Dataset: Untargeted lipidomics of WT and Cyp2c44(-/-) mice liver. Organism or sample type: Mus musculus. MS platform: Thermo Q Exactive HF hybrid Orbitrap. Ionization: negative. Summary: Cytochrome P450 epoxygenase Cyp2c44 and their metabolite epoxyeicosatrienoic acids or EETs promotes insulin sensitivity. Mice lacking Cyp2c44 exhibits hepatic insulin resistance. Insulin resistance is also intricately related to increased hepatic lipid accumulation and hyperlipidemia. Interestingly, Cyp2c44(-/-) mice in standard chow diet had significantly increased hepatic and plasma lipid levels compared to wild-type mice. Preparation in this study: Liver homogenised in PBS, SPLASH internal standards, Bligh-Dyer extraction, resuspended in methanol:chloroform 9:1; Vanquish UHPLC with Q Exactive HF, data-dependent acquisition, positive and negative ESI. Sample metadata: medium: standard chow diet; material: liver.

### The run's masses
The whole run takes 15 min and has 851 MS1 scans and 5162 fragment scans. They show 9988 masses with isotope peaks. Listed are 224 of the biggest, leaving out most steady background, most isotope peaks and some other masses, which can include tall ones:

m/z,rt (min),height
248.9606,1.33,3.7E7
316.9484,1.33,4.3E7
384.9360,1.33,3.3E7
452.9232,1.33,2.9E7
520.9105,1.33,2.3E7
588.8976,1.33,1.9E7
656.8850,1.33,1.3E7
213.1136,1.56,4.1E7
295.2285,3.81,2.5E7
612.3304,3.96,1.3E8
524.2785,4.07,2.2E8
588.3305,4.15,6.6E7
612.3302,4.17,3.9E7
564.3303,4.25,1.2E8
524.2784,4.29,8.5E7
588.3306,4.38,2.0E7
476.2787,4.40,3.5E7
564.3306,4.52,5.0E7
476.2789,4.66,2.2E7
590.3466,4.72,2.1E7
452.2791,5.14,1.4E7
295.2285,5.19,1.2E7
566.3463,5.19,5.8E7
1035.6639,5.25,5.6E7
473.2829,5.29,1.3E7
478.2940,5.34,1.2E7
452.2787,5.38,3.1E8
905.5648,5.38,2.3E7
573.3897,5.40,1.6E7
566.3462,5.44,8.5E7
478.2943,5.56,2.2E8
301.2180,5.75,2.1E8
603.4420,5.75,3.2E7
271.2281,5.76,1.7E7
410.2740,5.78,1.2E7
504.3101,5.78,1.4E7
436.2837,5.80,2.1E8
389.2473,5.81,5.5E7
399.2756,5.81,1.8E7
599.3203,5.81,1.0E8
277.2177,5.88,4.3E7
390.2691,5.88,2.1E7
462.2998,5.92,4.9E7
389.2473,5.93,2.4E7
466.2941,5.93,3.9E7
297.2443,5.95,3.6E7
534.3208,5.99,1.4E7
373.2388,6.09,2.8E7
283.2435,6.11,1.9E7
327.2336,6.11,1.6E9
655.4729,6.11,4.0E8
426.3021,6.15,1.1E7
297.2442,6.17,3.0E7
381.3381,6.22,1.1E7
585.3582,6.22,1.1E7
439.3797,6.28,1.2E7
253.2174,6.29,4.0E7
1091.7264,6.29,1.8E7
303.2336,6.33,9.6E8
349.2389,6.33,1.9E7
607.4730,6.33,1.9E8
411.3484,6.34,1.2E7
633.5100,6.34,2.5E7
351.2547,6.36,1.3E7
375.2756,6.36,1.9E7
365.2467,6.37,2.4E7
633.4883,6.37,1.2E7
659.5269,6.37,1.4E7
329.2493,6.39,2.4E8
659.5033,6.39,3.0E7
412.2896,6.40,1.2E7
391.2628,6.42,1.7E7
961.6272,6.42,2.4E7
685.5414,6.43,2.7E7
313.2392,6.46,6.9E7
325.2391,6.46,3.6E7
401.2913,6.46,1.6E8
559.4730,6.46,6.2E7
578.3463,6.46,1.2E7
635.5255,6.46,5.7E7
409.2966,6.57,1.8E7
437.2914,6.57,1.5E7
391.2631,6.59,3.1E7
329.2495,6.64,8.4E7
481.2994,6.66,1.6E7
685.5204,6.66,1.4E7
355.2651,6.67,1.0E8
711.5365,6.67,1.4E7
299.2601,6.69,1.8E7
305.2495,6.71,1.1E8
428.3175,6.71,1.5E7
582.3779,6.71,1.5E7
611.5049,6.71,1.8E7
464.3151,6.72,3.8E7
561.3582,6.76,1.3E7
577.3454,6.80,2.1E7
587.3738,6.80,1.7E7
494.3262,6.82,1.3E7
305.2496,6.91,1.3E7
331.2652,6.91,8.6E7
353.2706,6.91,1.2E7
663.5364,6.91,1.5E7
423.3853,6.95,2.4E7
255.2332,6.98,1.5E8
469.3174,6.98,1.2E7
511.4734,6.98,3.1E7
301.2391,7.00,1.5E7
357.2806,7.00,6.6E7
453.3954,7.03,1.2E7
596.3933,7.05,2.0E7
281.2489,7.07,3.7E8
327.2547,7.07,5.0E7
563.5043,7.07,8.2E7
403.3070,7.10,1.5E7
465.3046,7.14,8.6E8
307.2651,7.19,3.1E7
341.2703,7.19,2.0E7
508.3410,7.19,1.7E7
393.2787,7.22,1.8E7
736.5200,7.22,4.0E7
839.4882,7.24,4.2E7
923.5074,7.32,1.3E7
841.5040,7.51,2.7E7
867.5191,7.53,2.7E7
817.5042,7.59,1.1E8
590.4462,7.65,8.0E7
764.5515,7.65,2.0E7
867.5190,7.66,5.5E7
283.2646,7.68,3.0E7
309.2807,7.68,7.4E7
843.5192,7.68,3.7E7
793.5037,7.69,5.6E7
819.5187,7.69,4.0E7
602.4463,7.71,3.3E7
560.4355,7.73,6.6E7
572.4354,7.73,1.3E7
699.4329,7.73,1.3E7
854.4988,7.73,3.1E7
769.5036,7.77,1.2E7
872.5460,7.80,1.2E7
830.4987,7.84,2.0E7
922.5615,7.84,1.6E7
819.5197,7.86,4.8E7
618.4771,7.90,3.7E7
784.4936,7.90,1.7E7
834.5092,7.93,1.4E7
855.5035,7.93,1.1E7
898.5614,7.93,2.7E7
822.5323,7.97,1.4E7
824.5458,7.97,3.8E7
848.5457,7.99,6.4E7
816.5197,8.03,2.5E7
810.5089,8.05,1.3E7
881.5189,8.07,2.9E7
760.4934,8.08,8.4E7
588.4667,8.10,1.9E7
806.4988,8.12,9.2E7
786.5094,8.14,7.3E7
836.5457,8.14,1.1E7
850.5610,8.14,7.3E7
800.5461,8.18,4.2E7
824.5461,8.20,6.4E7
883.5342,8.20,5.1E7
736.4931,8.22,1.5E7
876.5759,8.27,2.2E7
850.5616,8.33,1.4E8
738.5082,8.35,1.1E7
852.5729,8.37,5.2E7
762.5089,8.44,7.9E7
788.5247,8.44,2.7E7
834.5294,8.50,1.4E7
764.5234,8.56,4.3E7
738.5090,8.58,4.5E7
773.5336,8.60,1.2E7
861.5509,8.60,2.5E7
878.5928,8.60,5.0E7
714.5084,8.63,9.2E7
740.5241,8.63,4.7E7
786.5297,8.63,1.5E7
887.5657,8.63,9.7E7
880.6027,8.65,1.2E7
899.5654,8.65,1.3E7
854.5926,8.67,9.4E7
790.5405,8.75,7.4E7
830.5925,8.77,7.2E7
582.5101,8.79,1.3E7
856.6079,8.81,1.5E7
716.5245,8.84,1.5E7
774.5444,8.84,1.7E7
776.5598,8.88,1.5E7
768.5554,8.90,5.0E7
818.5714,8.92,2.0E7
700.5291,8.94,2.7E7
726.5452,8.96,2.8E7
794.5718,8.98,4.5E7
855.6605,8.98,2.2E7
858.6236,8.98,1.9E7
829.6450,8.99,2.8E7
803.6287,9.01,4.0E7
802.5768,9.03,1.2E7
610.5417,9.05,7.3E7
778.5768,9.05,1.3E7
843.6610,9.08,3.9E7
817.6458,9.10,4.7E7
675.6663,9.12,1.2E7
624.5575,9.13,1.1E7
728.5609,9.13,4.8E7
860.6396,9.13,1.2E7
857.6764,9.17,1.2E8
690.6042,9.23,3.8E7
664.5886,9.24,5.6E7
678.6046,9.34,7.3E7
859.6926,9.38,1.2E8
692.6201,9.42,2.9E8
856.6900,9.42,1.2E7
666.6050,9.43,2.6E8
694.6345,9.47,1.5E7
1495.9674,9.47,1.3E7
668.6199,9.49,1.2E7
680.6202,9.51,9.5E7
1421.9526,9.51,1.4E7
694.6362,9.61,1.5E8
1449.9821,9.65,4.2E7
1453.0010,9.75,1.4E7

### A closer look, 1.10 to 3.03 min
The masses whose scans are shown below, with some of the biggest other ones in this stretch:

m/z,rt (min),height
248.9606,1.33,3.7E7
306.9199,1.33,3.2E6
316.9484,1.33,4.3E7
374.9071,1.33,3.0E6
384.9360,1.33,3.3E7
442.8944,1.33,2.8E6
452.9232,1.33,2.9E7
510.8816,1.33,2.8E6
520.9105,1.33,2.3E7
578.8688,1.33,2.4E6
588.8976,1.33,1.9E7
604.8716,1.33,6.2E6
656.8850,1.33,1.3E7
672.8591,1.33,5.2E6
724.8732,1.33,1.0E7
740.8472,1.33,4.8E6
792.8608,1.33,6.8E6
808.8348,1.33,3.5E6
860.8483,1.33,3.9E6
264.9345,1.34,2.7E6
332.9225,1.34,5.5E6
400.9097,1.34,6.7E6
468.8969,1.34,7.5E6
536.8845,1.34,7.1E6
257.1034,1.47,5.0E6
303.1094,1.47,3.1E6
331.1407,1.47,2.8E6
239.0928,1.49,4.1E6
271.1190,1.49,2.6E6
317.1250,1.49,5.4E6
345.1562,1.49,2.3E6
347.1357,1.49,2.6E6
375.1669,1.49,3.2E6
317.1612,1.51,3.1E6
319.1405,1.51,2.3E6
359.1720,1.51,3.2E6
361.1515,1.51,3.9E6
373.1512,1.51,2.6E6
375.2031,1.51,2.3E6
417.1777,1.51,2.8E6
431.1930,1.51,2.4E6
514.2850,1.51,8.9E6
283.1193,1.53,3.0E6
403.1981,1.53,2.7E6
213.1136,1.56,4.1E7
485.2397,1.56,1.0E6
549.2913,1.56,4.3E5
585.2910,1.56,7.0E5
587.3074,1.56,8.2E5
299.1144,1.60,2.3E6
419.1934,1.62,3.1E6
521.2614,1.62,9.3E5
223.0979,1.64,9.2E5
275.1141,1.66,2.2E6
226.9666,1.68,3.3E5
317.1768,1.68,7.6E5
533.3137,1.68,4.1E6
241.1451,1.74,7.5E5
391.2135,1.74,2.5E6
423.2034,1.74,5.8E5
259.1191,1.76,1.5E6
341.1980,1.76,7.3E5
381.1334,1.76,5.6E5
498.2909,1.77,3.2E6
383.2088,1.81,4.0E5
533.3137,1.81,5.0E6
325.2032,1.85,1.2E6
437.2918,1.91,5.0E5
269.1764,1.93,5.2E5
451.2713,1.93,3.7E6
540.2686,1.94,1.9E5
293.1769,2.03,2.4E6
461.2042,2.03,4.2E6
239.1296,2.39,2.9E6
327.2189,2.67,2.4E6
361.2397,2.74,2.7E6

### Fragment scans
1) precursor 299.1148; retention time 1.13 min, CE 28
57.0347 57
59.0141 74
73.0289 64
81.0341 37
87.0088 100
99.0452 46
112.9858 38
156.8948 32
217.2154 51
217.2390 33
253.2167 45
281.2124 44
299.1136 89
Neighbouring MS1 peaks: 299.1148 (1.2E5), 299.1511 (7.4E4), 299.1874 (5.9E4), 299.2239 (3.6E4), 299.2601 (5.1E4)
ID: Best ion formula, uncertain: C14H19O7-. This ion alone may not settle the call. (p = 0.69) The spectrum may be mixed.
Peaks: 299.1136 C14H19O7- (precursor) | 99.0452 C5H7O2- | 87.0088 C3H3O3- | 81.0341 C5H5O- | 73.0289 C3H5O2- | 59.0141 C2H3O2- | 57.0347 C3H5O-

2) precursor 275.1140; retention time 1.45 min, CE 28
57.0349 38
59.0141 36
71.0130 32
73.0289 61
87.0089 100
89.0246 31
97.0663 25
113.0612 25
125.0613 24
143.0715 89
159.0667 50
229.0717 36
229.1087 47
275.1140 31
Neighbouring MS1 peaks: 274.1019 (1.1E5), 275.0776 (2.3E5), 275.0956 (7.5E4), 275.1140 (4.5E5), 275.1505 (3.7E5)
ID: Ion formula C12H19O7-; adduct and structure open. (p = 0.99).
Peaks: 275.1140 C12H19O7- (precursor) | 229.1087 C11H17O5- loss of CH2O2 | 229.0717 C10H13O6- loss of C2H6O | 159.0667 C7H11O4- | 143.0715 C7H11O3- | 125.0613 C7H9O2- | 113.0612 C6H9O2- | 97.0663 C6H9O- | 89.0246 C3H5O3- | 87.0089 C3H3O3- | 73.0289 C3H5O2- | 71.0130 C3H3O2- | 59.0141 C2H3O2- | 57.0349 C3H5O-

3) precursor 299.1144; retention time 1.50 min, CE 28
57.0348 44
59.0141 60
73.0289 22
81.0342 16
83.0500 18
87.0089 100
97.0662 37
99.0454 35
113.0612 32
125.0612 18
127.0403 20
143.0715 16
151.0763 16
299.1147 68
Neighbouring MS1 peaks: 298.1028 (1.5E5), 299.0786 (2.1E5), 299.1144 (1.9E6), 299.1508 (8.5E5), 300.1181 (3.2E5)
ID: Ion formula C14H19O7-; adduct and structure open. (p = 0.97).
Peaks: 299.1147 C14H19O7- (precursor) | 151.0763 C9H11O2- | 143.0715 C7H11O3- | 127.0403 C6H7O3- | 125.0612 C7H9O2- | 113.0612 C6H9O2- | 99.0454 C5H7O2- | 97.0662 C6H9O- | 87.0089 C3H3O3- | 83.0500 C5H7O- | 81.0342 C5H5O- | 73.0289 C3H5O2- | 59.0141 C2H3O2- | 57.0348 C3H5O-

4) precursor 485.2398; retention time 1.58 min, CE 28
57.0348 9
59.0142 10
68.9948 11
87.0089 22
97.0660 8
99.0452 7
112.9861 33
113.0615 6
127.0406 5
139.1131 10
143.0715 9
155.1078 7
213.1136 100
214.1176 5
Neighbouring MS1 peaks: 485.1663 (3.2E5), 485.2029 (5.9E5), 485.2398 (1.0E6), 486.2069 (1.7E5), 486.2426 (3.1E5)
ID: Fragments with one fitting formula: 155.1078 C9H15O2-, 143.0715 C7H11O3-, 139.1131 C9H15O-, 113.0615 C6H9O2-, 99.0452 C5H7O2-, 97.0660 C6H9O-, 87.0089 C3H3O3-, 59.0142 C2H3O2-, 57.0348 C3H5O-. The spectrum may be mixed.

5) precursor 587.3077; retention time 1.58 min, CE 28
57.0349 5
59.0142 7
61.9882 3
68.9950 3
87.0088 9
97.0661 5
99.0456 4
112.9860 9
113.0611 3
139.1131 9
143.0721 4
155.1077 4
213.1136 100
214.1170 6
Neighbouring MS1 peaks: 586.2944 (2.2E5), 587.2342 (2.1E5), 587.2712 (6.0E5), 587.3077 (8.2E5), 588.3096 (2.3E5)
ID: Fragments with one fitting formula: 139.1131 C9H15O-, 87.0088 C3H3O3-, 59.0142 C2H3O2-. The spectrum may be mixed.

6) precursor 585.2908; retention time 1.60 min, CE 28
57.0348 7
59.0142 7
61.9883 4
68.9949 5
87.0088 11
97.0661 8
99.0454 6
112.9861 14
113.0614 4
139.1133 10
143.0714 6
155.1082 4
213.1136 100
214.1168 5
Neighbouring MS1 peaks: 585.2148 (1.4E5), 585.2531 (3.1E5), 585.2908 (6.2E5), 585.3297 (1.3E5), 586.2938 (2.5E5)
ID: Fragments with one fitting formula: 143.0714 C7H11O3-, 139.1133 C9H15O-, 99.0454 C5H7O2-, 97.0661 C6H9O-, 87.0088 C3H3O3-, 59.0142 C2H3O2-, 57.0348 C3H5O-.

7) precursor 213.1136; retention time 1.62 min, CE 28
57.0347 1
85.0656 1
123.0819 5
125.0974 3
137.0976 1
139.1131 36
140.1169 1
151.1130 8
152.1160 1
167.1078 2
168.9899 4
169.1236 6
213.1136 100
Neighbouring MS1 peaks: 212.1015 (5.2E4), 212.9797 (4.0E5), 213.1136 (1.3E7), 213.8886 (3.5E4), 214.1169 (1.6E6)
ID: Ion formula C11H17O4-; adduct and structure open. (p = 1.00).
Peaks: 213.1136 C11H17O4- (precursor) | 169.1236 C10H17O2- loss of CO2 | 167.1078 C10H15O2- loss of CH2O2 | 151.1130 C10H15O- loss of CH2O3 | 139.1131 C9H15O- loss of C2H2O3 | 125.0974 C8H13O- loss of C3H4O3 | 123.0819 C8H11O- loss of C3H6O3

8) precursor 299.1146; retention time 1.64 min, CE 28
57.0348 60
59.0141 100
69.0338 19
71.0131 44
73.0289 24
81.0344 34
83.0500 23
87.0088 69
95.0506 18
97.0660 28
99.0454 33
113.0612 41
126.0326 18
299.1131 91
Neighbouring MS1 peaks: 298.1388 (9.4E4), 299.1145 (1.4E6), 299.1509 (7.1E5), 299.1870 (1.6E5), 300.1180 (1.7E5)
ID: Best ion formula, uncertain: C14H19O7-. (p = 0.78).
Peaks: 299.1131 C14H19O7- (precursor) | 126.0326 C6H6O3-• | 113.0612 C6H9O2- | 99.0454 C5H7O2- | 97.0660 C6H9O- | 95.0506 C6H7O- | 87.0088 C3H3O3- | 83.0500 C5H7O- | 81.0344 C5H5O- | 73.0289 C3H5O2- | 71.0131 C3H3O2- | 69.0338 C4H5O- | 59.0141 C2H3O2- | 57.0348 C3H5O-

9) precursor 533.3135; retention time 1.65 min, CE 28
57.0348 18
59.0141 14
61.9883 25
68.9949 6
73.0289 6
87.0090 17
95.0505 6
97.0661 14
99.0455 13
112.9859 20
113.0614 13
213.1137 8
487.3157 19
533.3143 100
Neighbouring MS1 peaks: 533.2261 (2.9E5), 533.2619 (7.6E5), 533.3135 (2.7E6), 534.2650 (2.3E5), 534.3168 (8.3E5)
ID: Fragments with one fitting formula: 113.0614 C6H9O2-, 99.0455 C5H7O2-, 97.0661 C6H9O-, 95.0505 C6H7O-, 87.0090 C3H3O3-, 59.0141 C2H3O2-, 57.0348 C3H5O-.

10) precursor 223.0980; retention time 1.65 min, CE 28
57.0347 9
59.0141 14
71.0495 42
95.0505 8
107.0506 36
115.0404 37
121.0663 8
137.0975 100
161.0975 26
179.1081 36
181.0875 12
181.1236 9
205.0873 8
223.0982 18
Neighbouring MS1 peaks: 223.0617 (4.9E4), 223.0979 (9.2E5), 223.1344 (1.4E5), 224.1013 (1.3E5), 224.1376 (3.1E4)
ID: Likely formula C12H16O4 ([M-H]-, ion C12H15O4-). (p = 1.00).
Peaks: 223.0982 C12H15O4- (precursor) | 205.0873 C12H13O3- loss of H2O | 181.0875 C10H13O3- loss of C2H2O | 179.1081 C11H15O2- loss of CO2 | 161.0975 C11H13O- loss of CH2O3 | 137.0975 C9H13O- loss of C3H2O3 | 121.0663 C8H9O- | 115.0404 C5H7O3- | 107.0506 C7H7O- | 95.0505 C6H7O- | 71.0495 C4H7O- | 59.0141 C2H3O2- | 57.0347 C3H5O-

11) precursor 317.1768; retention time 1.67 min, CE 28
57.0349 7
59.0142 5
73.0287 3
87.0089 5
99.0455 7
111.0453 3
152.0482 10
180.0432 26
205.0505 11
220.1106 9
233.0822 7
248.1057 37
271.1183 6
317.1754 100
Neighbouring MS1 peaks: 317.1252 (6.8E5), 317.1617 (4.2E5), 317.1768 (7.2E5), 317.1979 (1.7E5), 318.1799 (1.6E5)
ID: Likely formula C19H26O4 ([M-H]-, ion C19H25O4-). (p = 0.99).
Chance of each structure for C19H26O4 [M-H]-: Cohulupone, CC(C)=CCC1(CC=C(C)C)C(=O)C(=O)C(C(=O)C(C)C)C1=O (0.49) | none of these (0.51)
Peaks: 317.1754 C19H25O4- (precursor) | 248.1057 C14H16O4-• | 233.0822 C13H13O4- loss of C6H12 | 220.1106 C13H16O3-• | 205.0505 C11H9O4- | 180.0432 C9H8O4-• | 152.0482 C8H8O3-• | 111.0453 C6H7O2- | 99.0455 C5H7O2- | 87.0089 C3H3O3- | 73.0287 C3H5O2- | 59.0142 C2H3O2- | 57.0349 C3H5O-

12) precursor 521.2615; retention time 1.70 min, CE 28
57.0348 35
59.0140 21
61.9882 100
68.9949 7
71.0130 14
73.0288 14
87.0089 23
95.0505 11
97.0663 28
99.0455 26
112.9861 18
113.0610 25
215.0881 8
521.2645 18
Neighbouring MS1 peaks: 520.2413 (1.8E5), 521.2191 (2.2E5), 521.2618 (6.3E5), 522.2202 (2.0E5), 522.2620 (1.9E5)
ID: Best ion formula, uncertain: C24H41O12-. This ion alone may not settle the call. (p = 0.79).
Peaks: 521.2645 C24H41O12- (precursor) | 113.0610 C6H9O2- | 99.0455 C5H7O2- | 97.0663 C6H9O- | 95.0505 C6H7O- | 87.0089 C3H3O3- | 73.0288 C3H5O2- | 71.0130 C3H3O2- | 59.0140 C2H3O2- | 57.0348 C3H5O-

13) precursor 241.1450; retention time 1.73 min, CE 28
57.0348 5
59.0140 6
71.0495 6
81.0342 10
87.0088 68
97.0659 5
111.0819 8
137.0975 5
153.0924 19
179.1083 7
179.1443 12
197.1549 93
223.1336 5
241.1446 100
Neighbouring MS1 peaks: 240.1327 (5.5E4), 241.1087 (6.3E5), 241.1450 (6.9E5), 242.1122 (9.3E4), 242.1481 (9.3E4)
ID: Ion formula C13H21O4-; adduct and structure open. (p = 0.94).
Peaks: 241.1446 C13H21O4- (precursor) | 223.1336 C13H19O3- loss of H2O | 197.1549 C12H21O2- loss of CO2 | 179.1443 C12H19O- loss of CH2O3 | 179.1083 C11H15O2- loss of C2H6O2 | 153.0924 C9H13O2- loss of C4H8O2 | 137.0975 C9H13O- | 111.0819 C7H11O- | 97.0659 C6H9O- | 87.0088 C3H3O3- | 81.0342 C5H5O- | 71.0495 C4H7O- | 59.0140 C2H3O2- | 57.0348 C3H5O-

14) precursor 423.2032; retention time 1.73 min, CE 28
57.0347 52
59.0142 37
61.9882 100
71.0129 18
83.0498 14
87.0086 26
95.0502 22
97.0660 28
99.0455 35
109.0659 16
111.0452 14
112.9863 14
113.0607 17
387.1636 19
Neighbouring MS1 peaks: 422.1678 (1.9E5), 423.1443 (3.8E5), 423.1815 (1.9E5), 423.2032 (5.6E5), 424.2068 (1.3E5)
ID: Fragments with one fitting formula: 113.0607 C6H9O2-, 111.0452 C6H7O2-, 109.0659 C7H9O-, 99.0455 C5H7O2-, 97.0660 C6H9O-, 95.0502 C6H7O-, 87.0086 C3H3O3-, 59.0142 C2H3O2-, 57.0347 C3H5O-. The spectrum may be mixed.

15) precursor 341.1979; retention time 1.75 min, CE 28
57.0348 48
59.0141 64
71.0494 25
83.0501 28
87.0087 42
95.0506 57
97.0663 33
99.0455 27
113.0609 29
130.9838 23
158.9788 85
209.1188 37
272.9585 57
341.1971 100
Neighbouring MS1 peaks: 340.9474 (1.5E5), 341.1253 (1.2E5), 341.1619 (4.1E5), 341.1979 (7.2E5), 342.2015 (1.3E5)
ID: Best ion formula, uncertain: C18H29O6-. This ion alone may not settle the call. (p = 0.54) The spectrum may be mixed.
Peaks: 341.1971 C18H29O6- (precursor) | 209.1188 C12H17O3- | 113.0609 C6H9O2- | 99.0455 C5H7O2- | 97.0663 C6H9O- | 95.0506 C6H7O- | 87.0087 C3H3O3- | 83.0501 C5H7O- | 71.0494 C4H7O- | 59.0141 C2H3O2- | 57.0348 C3H5O-

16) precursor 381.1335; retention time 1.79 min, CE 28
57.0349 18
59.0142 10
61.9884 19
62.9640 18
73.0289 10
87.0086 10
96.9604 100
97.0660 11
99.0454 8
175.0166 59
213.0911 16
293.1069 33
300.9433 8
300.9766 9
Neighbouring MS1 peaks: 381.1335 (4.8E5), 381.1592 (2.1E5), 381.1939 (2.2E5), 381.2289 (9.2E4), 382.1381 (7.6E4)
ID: Best ion formula, uncertain: C16H26ClO8-. This ion alone may not settle the call. The spectrum may be mixed.

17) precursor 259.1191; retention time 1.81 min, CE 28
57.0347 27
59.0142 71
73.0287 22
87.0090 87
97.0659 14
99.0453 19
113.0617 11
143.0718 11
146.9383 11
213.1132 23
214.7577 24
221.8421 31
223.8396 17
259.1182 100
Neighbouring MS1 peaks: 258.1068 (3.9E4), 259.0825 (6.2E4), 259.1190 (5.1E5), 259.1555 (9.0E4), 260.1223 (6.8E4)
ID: Ion formula C12H19O6-; adduct and structure open. (p = 0.99).
Peaks: 259.1182 C12H19O6- (precursor) | 213.1132 C11H17O4- loss of CH2O2 | 143.0718 C7H11O3- | 113.0617 C6H9O2- | 99.0453 C5H7O2- | 97.0659 C6H9O- | 87.0090 C3H3O3- | 73.0287 C3H5O2- | 59.0142 C2H3O2- | 57.0347 C3H5O-

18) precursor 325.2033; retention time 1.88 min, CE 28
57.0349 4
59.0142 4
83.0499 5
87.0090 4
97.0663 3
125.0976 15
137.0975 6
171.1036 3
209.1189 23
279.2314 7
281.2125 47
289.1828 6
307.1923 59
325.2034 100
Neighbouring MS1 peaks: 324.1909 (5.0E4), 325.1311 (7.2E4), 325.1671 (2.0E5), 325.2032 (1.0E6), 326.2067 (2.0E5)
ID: Likely formula C18H30O5 ([M-H]-, ion C18H29O5-). (p = 0.94). Likely class: Fatty Acyls.
Peaks: 325.2034 C18H29O5- (precursor) | 307.1923 C18H27O4- loss of H2O | 281.2125 C17H29O3- loss of CO2 | 209.1189 C12H17O3- | 171.1036 C9H15O3- | 137.0975 C9H13O- | 125.0976 C8H13O- | 97.0663 C6H9O- | 87.0090 C3H3O3- | 83.0499 C5H7O- | 59.0142 C2H3O2- | 57.0349 C3H5O-

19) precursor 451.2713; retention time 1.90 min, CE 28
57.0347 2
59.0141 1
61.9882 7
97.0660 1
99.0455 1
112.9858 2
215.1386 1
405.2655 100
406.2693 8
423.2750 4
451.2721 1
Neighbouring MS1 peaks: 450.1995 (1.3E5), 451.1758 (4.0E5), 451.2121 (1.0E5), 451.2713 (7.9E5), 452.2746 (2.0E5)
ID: Ion formula C25H39O7-; adduct and structure open. (p = 1.00). Likely class: Steroids and steroid derivatives.
Peaks: 451.2721 C25H39O7- (precursor) | 405.2655 C24H37O5- loss of CH2O2

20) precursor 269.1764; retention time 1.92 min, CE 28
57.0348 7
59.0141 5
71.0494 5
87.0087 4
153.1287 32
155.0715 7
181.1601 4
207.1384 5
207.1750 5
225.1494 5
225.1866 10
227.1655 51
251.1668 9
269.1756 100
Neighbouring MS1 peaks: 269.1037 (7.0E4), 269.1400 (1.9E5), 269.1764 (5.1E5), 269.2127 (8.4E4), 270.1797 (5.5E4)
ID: Ion formula C15H25O4-; adduct and structure open. (p = 1.00). Likely class: Carboxylic acids and derivatives.
Peaks: 269.1756 C15H25O4- (precursor) | 227.1655 C13H23O3- loss of C2H2O | 225.1866 C14H25O2- loss of CO2 | 225.1494 C13H21O3- loss of C2H4O | 207.1750 C14H23O- loss of CH2O3 | 207.1384 C13H19O2- loss of C2H6O2 | 181.1601 C12H21O- loss of C3H4O3 | 155.0715 C8H11O3- | 153.1287 C10H17O- | 87.0087 C3H3O3- | 71.0494 C4H7O- | 59.0141 C2H3O2- | 57.0348 C3H5O-

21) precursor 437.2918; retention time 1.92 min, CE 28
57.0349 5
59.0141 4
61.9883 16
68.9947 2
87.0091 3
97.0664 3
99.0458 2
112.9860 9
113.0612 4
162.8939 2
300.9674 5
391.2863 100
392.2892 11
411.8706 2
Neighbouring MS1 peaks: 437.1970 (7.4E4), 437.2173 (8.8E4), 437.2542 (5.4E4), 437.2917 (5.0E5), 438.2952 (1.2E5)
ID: Ion formula C25H41O6-; adduct and structure open. (p = 0.96).
Peaks: 391.2863 C24H39O4- loss of CH2O2 | 59.0141 C2H3O2- | 57.0349 C3H5O-

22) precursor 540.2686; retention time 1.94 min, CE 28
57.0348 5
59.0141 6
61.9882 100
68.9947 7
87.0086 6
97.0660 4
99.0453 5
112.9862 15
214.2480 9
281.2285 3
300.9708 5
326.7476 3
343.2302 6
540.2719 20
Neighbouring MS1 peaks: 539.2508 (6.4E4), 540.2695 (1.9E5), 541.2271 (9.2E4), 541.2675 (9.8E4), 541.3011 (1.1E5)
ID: Fragments with one fitting formula: 87.0086 C3H3O3-, 59.0141 C2H3O2-, 57.0348 C3H5O-.

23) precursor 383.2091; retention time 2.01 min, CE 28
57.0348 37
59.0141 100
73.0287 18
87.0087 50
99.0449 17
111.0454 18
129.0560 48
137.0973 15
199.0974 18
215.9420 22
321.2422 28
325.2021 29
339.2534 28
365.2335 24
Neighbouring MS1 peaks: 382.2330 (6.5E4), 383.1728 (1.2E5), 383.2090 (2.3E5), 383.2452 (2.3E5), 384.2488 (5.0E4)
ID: Best ion formula, uncertain: C20H31O7-. A better scan would help confirm this. (p = 0.81) The spectrum may be mixed.
Peaks: 325.2021 C18H29O5- loss of C2H2O2 | 199.0974 C10H15O4- | 137.0973 C9H13O- | 129.0560 C6H9O3- | 111.0454 C6H7O2- | 99.0449 C5H7O2- | 87.0087 C3H3O3- | 73.0287 C3H5O2- | 59.0141 C2H3O2- | 57.0348 C3H5O-

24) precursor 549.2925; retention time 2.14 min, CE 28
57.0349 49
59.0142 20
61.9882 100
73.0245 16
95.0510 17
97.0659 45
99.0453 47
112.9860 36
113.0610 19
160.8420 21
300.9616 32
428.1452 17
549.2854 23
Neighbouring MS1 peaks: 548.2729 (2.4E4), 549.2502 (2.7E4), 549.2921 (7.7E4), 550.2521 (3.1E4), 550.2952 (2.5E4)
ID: Fragments with one fitting formula: 113.0610 C6H9O2-, 99.0453 C5H7O2-, 97.0659 C6H9O-, 95.0510 C6H7O-, 59.0142 C2H3O2-, 57.0349 C3H5O-.

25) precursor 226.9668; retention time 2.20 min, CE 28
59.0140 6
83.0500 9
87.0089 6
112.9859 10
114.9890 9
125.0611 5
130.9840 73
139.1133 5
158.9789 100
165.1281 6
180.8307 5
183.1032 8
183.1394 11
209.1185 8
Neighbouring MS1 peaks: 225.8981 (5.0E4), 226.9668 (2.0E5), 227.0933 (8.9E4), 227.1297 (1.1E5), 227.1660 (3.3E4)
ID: Unknown. The spectrum may be mixed.

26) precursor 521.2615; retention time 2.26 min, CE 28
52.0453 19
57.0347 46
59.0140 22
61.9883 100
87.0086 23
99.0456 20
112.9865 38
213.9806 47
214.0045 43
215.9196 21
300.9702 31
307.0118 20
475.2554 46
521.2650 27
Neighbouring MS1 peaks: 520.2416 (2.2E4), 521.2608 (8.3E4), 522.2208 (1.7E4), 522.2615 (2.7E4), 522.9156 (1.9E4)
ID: Precursor loses CH2O2 to 475.2554. Fragments with one fitting formula: 99.0456 C5H7O2-, 87.0086 C3H3O3-, 59.0140 C2H3O2-, 57.0347 C3H5O-.

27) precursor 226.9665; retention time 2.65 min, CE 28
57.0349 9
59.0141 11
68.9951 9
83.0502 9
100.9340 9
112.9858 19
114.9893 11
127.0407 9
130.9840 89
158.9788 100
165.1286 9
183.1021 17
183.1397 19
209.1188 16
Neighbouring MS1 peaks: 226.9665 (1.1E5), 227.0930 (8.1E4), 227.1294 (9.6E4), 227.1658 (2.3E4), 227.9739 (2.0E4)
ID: Unknown. The spectrum may be mixed.

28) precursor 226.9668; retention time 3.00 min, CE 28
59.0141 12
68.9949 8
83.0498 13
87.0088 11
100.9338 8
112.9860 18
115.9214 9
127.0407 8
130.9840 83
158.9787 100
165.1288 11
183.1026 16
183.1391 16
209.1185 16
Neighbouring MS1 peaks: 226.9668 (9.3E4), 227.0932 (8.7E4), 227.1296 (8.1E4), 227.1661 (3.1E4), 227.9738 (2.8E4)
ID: No confident match or formula. The spectrum may be mixed.

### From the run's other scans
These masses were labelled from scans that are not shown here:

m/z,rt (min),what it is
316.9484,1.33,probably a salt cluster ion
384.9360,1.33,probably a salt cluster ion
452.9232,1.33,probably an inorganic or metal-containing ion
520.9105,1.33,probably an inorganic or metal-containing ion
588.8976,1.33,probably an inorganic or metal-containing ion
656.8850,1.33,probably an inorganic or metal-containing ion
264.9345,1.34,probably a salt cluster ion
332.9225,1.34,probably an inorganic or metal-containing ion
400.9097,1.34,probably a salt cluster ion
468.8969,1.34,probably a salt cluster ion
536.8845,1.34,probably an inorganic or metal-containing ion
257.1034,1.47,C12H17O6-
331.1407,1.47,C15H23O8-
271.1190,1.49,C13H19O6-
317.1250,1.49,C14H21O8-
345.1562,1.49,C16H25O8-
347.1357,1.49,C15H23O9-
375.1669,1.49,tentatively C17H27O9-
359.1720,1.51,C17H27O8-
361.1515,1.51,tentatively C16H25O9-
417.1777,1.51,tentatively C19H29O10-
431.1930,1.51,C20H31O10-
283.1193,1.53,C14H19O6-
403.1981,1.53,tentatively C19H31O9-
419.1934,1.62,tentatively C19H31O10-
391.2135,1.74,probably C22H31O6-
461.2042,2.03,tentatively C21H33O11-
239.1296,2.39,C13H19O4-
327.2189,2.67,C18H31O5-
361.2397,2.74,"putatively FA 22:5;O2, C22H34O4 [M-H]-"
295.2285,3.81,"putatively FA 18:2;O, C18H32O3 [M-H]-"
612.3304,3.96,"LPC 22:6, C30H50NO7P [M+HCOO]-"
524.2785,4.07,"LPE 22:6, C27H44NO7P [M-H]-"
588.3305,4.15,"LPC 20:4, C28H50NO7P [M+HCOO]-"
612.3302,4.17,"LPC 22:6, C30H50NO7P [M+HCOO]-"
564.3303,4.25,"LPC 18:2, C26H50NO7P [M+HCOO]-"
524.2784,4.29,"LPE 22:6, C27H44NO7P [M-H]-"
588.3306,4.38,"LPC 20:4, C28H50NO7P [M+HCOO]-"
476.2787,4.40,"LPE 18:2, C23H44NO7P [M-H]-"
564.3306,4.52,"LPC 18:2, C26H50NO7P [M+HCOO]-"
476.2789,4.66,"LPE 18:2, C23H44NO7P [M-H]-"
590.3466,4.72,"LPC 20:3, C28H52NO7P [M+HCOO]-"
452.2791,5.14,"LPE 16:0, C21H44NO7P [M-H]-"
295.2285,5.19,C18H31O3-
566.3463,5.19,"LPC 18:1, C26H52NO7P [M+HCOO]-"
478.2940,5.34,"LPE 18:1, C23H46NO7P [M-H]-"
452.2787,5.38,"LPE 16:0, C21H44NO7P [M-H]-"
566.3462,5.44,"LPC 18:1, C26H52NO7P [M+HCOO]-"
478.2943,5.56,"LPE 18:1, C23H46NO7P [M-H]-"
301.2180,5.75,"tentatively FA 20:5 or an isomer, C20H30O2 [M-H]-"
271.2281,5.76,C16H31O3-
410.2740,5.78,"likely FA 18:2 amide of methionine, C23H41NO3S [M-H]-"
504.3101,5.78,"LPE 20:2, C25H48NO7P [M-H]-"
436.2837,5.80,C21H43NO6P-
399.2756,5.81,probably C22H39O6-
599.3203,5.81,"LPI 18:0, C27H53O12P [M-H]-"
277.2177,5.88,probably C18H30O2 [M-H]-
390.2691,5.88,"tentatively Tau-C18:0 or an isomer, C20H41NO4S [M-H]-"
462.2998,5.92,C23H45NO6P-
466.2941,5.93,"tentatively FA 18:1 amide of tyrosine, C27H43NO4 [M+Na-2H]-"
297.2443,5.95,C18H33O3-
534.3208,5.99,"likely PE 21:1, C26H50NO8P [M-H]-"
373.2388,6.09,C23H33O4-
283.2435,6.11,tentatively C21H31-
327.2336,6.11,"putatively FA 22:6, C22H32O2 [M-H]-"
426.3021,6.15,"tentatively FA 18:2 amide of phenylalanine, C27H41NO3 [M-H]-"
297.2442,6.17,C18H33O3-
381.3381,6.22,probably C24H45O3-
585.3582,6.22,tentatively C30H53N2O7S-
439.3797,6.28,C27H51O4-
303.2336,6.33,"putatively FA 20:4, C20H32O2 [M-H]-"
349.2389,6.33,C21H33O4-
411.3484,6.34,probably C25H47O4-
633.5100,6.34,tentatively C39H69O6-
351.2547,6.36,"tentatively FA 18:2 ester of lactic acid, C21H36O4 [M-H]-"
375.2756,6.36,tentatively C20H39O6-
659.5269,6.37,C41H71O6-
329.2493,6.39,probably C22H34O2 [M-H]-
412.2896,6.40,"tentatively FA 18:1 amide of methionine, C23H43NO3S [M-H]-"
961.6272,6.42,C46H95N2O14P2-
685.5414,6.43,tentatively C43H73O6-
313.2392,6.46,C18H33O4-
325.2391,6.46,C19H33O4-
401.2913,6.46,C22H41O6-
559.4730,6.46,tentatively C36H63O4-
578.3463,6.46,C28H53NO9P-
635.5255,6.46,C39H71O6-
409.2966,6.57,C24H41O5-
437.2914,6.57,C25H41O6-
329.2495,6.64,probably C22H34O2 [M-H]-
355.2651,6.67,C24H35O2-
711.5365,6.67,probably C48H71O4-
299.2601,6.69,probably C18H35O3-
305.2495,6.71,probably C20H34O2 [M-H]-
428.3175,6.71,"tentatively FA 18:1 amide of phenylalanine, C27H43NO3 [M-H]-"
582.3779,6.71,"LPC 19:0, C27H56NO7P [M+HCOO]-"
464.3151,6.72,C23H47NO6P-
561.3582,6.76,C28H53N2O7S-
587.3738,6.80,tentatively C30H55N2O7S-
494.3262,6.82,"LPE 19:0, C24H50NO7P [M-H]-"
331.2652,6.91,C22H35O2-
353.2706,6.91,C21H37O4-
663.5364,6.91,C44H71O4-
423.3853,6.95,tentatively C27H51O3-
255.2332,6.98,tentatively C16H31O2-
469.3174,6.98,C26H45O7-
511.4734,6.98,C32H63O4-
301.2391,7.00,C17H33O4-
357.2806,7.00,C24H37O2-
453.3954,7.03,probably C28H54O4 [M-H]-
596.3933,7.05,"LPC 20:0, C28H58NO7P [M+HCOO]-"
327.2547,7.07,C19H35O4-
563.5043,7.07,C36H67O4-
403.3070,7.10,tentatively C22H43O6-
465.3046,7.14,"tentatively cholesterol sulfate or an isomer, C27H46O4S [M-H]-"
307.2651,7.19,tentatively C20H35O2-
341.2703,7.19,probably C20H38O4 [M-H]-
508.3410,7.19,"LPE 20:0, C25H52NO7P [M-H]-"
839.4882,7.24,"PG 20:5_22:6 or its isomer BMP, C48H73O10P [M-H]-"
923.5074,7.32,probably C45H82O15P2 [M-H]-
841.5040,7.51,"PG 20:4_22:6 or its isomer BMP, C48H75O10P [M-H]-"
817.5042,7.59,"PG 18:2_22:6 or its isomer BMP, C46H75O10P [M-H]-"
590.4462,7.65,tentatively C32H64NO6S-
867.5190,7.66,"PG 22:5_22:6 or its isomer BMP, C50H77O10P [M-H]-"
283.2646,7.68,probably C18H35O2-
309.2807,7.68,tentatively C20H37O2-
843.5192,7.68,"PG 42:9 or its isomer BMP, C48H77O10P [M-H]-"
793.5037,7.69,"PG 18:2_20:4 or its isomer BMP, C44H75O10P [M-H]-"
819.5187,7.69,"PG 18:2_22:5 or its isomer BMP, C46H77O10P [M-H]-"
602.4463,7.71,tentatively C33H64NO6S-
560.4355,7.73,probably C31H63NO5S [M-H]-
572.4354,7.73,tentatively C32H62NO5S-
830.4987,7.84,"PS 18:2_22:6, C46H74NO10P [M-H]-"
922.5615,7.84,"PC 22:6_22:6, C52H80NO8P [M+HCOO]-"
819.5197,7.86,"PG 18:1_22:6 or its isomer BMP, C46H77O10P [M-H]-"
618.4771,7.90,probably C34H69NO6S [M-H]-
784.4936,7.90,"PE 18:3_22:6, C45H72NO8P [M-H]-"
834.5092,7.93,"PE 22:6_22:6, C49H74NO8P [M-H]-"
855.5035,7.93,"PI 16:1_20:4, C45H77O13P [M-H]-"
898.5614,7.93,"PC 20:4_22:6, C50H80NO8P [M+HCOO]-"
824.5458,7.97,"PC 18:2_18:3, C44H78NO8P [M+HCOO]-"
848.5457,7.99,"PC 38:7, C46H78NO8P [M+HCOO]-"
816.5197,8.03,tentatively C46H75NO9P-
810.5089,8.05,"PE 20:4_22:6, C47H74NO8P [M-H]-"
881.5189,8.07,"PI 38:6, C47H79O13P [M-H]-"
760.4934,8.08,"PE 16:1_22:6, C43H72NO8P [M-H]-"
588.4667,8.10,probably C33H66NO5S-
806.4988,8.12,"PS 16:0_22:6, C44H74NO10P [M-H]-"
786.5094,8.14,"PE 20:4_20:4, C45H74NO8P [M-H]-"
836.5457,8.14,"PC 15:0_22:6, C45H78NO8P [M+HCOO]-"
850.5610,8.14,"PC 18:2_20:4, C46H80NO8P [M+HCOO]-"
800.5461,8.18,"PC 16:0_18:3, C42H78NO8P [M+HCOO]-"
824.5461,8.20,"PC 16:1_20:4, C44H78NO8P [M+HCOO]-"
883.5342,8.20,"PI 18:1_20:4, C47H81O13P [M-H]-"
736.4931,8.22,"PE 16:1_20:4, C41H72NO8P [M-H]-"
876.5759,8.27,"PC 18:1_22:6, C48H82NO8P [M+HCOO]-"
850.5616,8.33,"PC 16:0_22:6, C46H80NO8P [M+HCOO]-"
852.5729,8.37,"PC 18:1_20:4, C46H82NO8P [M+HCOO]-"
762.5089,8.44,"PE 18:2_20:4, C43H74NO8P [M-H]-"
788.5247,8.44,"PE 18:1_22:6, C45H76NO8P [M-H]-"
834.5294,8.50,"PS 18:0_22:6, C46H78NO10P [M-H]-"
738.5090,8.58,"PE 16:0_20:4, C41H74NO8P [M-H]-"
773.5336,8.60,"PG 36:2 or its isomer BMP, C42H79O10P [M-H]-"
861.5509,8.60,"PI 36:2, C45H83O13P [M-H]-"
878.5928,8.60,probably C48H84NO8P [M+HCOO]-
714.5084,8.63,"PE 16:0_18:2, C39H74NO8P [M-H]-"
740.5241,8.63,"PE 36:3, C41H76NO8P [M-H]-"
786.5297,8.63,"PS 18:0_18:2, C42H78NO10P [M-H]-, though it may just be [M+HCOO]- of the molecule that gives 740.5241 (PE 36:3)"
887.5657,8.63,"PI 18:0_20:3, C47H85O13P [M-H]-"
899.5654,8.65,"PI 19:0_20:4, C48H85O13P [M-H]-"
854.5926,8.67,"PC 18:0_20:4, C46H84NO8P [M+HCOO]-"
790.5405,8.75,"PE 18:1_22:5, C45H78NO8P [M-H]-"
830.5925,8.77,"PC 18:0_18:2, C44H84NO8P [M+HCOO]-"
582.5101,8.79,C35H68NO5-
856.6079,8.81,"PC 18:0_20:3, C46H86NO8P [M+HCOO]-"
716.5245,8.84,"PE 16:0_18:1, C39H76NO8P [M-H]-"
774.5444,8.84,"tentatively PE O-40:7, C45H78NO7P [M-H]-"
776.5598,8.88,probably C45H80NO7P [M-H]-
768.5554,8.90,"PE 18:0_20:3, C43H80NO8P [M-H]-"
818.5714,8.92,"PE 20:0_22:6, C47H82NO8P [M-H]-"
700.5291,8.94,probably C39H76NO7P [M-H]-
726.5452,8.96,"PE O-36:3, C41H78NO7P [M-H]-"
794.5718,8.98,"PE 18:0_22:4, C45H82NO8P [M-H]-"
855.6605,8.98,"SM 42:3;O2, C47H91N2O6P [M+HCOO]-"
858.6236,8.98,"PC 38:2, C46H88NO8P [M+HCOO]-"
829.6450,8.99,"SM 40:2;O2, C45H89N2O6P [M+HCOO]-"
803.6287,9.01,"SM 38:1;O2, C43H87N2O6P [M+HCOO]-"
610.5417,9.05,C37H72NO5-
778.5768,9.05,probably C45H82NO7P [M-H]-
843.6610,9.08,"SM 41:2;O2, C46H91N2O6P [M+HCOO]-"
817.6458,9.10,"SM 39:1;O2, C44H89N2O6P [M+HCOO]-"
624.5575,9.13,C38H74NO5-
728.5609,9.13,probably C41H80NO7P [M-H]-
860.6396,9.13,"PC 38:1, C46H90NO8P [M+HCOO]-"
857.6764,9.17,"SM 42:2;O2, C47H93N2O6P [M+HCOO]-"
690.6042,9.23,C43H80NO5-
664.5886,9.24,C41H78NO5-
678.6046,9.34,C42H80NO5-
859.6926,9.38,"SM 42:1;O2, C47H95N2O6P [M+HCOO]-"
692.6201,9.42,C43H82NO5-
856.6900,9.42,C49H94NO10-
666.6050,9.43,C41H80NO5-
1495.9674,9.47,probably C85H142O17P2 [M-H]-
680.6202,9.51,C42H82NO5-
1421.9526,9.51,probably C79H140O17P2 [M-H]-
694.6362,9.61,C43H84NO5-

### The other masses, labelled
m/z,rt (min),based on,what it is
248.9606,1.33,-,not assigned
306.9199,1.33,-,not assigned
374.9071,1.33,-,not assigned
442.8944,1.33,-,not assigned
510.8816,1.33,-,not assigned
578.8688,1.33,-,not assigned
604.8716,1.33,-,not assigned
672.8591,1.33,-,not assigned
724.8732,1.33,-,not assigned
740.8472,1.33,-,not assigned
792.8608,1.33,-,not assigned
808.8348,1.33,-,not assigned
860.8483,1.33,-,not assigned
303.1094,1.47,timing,probably [M+HCOO]- of the molecule that gives 257.1034 (C12H18O6)
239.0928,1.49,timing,probably [M-H-H2O]- of the molecule that gives 257.1034 (C12H18O6)
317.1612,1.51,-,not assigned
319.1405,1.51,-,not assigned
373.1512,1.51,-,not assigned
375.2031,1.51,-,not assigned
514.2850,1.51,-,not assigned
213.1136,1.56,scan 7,C11H17O4-
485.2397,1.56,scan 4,not assigned
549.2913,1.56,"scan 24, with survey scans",probably an isotope peak of 547.2928
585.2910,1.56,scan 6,not assigned
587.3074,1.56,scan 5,not assigned
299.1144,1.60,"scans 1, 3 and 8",tentatively C14H19O7- (the spectrum may be mixed)
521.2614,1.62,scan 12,tentatively C24H41O12-
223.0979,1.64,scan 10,probably C12H16O4 [M-H]-
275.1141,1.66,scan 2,C12H19O7-
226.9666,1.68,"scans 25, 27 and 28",not assigned
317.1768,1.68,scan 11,probably C19H26O4 [M-H]-
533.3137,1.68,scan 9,not assigned
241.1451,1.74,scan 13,C13H21O4-
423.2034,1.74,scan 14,not assigned
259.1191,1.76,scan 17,C12H19O6-
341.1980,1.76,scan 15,tentatively C18H29O6- (the spectrum may be mixed)
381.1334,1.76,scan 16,tentatively C16H26ClO8- (the spectrum may be mixed)
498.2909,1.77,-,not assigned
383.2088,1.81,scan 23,tentatively C20H31O7- (the spectrum may be mixed)
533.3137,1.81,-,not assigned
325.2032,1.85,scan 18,probably C18H30O5 [M-H]-
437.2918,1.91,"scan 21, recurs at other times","C25H41O6- (perhaps background, or a peak's tail)"
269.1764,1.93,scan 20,C15H25O4-
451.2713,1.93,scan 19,C25H39O7-
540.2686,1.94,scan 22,not assigned
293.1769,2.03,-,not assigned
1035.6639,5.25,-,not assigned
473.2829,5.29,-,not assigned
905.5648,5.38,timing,probably [2M-H]- of the molecule that gives 452.2787 (LPE 16:0)
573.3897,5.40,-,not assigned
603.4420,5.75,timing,probably [2M-H]- of the molecule that gives 301.2180 (tentatively FA 20:5 or an isomer)
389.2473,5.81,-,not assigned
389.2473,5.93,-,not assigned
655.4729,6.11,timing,probably [2M-H]- of the molecule that gives 327.2336 (putatively FA 22:6)
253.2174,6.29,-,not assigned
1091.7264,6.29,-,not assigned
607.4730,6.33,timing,probably [2M-H]- of the molecule that gives 303.2336 (putatively FA 20:4)
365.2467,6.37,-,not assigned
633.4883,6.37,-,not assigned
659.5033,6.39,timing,probably [2M-H]- of the molecule that gives 329.2493 (C22H34O2)
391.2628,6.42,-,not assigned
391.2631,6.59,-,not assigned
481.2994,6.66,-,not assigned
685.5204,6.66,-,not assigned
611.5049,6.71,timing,probably [2M-H]- of the molecule that gives 305.2495 (C20H34O2)
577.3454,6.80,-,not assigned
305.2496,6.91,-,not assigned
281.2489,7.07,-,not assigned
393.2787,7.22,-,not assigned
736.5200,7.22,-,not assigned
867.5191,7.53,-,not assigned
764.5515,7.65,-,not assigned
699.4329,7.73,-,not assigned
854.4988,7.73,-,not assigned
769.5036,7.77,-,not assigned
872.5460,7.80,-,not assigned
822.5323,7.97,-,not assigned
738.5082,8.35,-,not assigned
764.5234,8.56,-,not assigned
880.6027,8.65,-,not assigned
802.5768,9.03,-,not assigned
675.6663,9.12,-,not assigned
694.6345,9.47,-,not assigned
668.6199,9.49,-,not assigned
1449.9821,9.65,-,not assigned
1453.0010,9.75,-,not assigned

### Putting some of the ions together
- At 1.47 min, 3 masses probably come from one molecule, C12H18O6: 257.1034 [M-H]-, 303.1094 [M+HCOO]- and 239.0928 [M-H-H2O]-.
- At 5.38 min, 2 masses probably come from one molecule, LPE 16:0 (C21H44NO7P): 452.2787 [M-H]- and 905.5648 [2M-H]-.
- At 5.75 min, 2 masses probably come from one molecule, tentatively FA 20:5 or an isomer (C20H30O2): 301.2180 [M-H]- and 603.4420 [2M-H]-.
- At 6.11 min, 2 masses probably come from one molecule, putatively FA 22:6 (C22H32O2): 327.2336 [M-H]- and 655.4729 [2M-H]-.
- At 6.33 min, 2 masses probably come from one molecule, putatively FA 20:4 (C20H32O2): 303.2336 [M-H]- and 607.4730 [2M-H]-.
- At 6.39 min, 2 masses probably come from one molecule, C22H34O2: 329.2493 [M-H]- and 659.5033 [2M-H]-.
- At 6.71 min, 2 masses probably come from one molecule, C20H34O2: 305.2495 [M-H]- and 611.5049 [2M-H]-.